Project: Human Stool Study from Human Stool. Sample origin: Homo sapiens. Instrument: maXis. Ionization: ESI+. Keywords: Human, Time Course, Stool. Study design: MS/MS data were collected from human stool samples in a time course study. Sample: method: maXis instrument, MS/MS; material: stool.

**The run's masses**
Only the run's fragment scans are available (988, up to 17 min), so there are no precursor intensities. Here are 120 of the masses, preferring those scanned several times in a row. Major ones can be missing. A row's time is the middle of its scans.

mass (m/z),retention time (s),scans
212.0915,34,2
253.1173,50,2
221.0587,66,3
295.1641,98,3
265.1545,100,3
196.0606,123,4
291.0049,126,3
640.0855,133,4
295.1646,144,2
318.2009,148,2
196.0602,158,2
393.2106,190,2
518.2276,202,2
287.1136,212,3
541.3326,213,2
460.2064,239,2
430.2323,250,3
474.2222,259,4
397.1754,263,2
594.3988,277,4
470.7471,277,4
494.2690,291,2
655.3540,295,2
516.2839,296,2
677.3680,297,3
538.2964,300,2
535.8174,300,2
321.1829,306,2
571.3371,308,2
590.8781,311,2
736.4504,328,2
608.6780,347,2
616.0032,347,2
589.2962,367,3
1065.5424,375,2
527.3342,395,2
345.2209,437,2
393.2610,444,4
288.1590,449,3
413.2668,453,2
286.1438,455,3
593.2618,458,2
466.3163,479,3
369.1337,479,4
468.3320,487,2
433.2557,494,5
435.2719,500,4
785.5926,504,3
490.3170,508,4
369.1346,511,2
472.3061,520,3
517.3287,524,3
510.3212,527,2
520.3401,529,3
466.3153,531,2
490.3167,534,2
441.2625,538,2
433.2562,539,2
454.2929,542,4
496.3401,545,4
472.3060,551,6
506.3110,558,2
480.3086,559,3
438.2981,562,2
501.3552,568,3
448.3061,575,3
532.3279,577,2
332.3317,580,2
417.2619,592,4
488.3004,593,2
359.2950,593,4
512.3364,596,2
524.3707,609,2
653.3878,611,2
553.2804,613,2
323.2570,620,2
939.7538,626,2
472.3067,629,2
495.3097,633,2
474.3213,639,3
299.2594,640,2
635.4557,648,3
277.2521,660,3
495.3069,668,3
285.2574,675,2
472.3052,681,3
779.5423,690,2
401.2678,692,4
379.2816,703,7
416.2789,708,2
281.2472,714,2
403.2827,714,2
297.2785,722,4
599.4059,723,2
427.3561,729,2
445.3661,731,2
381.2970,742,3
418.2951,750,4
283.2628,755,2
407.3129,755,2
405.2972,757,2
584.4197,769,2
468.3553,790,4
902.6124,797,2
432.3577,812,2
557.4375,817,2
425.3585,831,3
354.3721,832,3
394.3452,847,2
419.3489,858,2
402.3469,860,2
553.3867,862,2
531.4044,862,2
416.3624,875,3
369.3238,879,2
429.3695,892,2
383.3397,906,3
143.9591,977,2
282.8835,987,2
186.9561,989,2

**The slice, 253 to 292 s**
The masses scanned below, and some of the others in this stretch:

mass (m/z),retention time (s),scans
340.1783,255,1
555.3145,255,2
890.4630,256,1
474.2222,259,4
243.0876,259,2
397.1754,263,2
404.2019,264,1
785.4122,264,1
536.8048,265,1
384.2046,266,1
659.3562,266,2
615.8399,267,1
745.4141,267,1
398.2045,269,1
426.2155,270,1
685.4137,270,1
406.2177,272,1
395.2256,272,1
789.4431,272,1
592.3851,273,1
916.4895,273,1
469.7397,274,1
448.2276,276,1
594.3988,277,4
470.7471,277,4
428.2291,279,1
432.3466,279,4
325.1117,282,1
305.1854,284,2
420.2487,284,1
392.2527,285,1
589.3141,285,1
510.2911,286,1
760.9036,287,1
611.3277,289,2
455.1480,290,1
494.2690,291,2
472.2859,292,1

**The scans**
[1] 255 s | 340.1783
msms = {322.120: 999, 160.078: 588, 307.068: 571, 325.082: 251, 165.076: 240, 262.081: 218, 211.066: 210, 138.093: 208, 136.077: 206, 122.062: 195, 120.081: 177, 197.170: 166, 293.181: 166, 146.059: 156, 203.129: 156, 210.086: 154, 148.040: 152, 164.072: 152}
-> Small ions: 120.081 C8H10N+. Commonly read as 120.081 (phenylalanine immonium), though other structures fit.

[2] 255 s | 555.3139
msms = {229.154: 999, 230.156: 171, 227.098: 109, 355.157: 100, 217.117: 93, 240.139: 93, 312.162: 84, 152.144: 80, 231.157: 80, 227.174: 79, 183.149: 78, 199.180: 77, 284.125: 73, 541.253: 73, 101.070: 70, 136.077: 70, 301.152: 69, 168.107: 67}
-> Small ions: 152.144 C10H18N+, 136.077 C8H10NO+, 101.070 C4H9N2O+.

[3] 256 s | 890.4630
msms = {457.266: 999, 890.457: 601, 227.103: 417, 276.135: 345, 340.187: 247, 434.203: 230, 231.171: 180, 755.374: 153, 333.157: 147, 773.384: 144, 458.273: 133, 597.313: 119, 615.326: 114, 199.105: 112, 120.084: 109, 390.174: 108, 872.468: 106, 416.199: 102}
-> Assigned product ions: 276.135 C14H18N3O3+, 231.171 C11H23N2O3+. Ion C41H64N9O13+, likely [M+H]+ of C41H63N9O13; structure open.

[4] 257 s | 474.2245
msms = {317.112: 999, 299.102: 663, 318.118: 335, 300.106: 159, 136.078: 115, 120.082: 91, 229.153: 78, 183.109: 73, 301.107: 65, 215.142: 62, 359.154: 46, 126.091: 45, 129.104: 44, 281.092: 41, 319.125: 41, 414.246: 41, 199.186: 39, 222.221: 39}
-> Composition C24H32N3O7+; not identified further. A better scan would help confirm this.

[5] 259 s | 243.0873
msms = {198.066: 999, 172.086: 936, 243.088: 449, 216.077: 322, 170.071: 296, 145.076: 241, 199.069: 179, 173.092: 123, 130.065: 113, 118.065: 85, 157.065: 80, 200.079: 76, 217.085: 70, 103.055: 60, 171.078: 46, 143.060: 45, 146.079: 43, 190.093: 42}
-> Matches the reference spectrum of lumichrome. Formula C12H10N4O2, ion [M+H]+, structure Cc1cc2nc3[nH]c(=O)[nH]c(=O)c3nc2cc1C.

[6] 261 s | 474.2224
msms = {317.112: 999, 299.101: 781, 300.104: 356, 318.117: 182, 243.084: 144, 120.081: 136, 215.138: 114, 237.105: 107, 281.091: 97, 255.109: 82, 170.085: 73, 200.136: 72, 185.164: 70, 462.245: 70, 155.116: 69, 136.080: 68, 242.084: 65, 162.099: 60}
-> Tentative composition C24H32N3O7+. A better scan would help confirm this.

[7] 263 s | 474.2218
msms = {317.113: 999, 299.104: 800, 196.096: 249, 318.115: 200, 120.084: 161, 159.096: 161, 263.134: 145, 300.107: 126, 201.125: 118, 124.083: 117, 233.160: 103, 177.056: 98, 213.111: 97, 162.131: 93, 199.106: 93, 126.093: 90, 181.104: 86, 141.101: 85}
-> Tentative composition C24H32N3O7+. A better scan would help confirm this.

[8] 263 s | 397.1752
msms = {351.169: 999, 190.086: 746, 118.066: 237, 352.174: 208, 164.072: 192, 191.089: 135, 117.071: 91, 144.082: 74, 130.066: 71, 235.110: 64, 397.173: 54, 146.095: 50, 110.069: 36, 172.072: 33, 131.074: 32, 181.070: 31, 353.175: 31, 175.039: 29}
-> Formula C22H24N2O5, ion [M+H]+. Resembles Benazeprilat (O=C(O)CN1C(=O)C(NC(CCc2ccccc2)C(=O)O)CCc2ccccc21) but not peak for peak; possibly an isomer.

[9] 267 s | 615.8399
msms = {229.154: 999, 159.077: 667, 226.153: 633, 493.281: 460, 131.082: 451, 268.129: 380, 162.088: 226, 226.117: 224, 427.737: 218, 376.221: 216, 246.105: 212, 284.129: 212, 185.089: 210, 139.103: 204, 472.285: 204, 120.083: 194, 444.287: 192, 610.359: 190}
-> No annotation.

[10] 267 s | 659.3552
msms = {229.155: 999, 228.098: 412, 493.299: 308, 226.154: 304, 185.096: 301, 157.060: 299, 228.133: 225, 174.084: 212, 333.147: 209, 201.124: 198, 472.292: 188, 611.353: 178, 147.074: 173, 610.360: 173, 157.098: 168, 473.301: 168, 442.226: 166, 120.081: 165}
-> Mass differences fit CH4S to 611.353. Small ions: 120.081 C8H10N+. Commonly read as 120.081 (phenylalanine immonium), though other structures fit.

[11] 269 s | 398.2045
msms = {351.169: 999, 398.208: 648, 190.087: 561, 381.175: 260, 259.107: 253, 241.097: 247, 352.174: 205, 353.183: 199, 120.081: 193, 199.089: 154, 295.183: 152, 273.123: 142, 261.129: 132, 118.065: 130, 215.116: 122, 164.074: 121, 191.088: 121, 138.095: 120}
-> Tentative composition C22H28N3O4+. A better scan would help confirm this.

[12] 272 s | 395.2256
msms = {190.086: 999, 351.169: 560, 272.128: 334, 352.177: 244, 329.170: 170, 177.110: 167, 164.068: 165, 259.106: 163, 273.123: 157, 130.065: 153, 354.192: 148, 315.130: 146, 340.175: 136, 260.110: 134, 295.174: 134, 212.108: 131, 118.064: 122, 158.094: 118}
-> Unassigned.

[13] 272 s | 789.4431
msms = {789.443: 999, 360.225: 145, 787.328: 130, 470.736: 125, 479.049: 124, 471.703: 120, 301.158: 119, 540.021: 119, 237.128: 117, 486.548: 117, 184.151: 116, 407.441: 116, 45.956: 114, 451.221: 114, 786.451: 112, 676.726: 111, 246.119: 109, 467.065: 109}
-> Tentative composition C34H70NaO18+. Another ion of the same compound would help confirm this. Some main peaks are unassigned, so the spectrum may be mixed.

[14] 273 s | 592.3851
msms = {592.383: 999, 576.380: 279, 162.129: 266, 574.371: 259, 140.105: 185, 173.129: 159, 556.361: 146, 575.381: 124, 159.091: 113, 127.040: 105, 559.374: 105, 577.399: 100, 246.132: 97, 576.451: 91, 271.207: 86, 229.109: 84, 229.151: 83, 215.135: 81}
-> Small ions: 162.129 C11H16N+.

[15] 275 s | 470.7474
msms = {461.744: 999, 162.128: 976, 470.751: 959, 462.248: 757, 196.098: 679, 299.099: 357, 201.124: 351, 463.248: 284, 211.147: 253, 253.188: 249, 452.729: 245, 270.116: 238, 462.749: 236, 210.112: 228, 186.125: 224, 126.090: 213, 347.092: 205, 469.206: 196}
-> Small ions: 162.128 C11H16N+.

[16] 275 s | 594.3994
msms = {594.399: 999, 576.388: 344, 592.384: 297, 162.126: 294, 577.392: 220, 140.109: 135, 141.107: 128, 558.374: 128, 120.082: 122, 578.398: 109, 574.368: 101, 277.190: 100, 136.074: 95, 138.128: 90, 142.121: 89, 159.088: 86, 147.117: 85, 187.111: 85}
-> Tentative composition C33H56NO8+.

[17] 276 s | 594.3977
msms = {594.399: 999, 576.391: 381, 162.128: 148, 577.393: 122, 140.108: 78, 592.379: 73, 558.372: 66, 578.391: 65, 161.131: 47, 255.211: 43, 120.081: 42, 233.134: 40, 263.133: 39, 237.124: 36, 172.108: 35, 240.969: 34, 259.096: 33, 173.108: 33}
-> Ion C33H56NO8+, likely [M+H]+ of C33H55NO8; structure open. A better scan would help confirm this.

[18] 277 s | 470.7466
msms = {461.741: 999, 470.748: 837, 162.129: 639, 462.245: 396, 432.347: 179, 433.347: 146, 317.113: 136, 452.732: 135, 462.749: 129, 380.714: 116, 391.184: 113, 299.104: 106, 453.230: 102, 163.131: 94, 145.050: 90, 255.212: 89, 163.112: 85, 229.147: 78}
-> Small ions: 162.129 C11H16N+.

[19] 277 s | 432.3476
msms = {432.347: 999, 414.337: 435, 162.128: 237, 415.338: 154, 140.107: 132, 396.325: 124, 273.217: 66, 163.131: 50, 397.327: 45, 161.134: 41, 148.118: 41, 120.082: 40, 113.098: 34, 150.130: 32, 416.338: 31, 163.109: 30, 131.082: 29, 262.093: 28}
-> Tentative composition C27H46NO3+. A better scan would help confirm this.

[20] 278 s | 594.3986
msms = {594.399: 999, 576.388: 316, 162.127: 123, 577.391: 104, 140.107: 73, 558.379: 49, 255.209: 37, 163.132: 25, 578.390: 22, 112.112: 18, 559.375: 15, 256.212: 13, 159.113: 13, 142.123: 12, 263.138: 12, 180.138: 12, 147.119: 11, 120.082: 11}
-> Ion C33H56NO8+, likely [M+H]+ of C33H55NO8; structure open. Class: Steroids and steroid derivatives.

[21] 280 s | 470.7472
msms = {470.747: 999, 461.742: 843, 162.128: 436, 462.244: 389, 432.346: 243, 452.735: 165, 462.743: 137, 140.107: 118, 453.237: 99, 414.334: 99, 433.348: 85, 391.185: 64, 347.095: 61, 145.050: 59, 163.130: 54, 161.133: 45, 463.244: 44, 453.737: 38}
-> Mass differences fit H2O to 452.735. Small ions: 162.128 C11H16N+, 161.133 C12H17+.

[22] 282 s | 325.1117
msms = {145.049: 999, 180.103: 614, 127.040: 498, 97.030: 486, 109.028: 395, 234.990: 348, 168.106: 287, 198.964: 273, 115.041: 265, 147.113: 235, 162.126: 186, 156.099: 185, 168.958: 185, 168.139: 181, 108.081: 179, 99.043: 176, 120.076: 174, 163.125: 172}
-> Composition C12H21O10+; not identified further. A better scan would help confirm this. Some main peaks are unassigned, so the spectrum may be mixed.

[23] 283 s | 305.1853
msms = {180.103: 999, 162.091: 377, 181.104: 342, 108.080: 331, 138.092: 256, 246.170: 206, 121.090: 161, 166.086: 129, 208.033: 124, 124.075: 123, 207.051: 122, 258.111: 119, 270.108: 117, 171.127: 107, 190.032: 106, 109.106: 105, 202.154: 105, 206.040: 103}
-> Tentative composition C17H25N2O3+. A better scan would help confirm this.

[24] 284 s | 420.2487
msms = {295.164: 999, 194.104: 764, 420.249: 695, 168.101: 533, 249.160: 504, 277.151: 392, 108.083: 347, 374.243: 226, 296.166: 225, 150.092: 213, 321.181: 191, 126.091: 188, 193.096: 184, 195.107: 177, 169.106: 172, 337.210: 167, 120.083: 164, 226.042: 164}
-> Ion C22H34N3O5+, likely [M+H]+ of C22H33N3O5; structure open.
Possible structures for C22H33N3O5 [M+H]+ (probability):
  CN(Cc1ccccc1)C(=O)CC1OC(CNC(=O)NC2CCCCC2)C(O)C1O, p=39%
  CCCCC(NC=O)C(=O)NC(CC(C)C)C(=O)NC(Cc1ccccc1)C(=O)O, p=8%
  something else, p=53%

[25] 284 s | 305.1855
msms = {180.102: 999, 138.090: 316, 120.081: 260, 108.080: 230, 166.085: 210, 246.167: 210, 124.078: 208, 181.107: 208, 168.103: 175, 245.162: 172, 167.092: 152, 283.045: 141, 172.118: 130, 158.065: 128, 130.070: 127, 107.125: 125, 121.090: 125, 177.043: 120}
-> Tentative composition C17H25N2O3+. Some main peaks are unassigned, so the spectrum may be mixed.

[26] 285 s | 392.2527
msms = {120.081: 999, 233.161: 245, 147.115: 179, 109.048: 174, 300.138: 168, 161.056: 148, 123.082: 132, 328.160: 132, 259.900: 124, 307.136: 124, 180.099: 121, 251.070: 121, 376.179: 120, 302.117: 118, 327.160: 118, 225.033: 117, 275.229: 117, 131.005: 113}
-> Composition C21H34N3O4+; not identified further. A better scan would help confirm this. Some main peaks are unassigned, so the spectrum may be mixed.

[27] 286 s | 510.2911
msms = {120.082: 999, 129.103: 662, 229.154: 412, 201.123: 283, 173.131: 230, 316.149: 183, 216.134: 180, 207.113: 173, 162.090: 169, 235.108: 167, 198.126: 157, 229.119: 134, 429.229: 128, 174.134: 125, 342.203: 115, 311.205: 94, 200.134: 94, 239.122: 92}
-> Small ions: 174.134 C6H16N5O+, 129.103 C6H13N2O+.

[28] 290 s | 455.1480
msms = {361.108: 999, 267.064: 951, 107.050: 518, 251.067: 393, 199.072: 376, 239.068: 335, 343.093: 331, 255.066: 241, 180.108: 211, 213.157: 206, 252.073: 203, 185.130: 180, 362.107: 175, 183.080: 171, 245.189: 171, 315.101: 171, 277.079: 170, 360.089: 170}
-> Ion C28H23O6+, likely [M+H]+ of C28H22O6; structure open.

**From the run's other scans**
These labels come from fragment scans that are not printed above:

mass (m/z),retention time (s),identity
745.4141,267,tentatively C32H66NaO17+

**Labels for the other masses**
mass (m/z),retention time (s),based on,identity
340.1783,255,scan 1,unlabelled
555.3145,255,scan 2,unlabelled
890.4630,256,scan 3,probably C41H63N9O13 [M+H]+
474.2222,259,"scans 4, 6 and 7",probably C24H32N3O7+
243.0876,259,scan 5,"putatively lumichrome, C12H10N4O2 [M+H]+"
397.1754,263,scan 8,"tentatively Benazeprilat or an isomer, C22H24N2O5 [M+H]+"
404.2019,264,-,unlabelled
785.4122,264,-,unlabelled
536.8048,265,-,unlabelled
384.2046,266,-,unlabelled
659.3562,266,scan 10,unlabelled
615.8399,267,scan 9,unlabelled
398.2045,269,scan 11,tentatively C22H28N3O4+
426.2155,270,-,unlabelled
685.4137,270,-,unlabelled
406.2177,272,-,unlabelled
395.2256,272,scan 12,unlabelled
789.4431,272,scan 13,tentatively C34H70NaO18+ (the spectrum may be mixed)
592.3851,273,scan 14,unlabelled
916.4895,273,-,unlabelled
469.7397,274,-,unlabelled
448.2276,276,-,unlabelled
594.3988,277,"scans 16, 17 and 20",probably C33H55NO8 [M+H]+
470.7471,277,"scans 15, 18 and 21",unlabelled
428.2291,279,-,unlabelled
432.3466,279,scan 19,tentatively C27H46NO3+
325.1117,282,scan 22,probably C12H21O10+ (the spectrum may be mixed)
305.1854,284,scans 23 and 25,tentatively C17H25N2O3+
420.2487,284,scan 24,probably C22H33N3O5 [M+H]+
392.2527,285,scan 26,probably C21H34N3O4+ (the spectrum may be mixed)
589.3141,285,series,"likely a PEG-type polymer or detergent, in a series 44.026 Da apart in neutral mass"
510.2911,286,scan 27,unlabelled
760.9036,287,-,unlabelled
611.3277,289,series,"likely a PEG-type polymer or detergent, in a series 44.026 Da apart in neutral mass"
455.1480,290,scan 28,probably C28H22O6 [M+H]+
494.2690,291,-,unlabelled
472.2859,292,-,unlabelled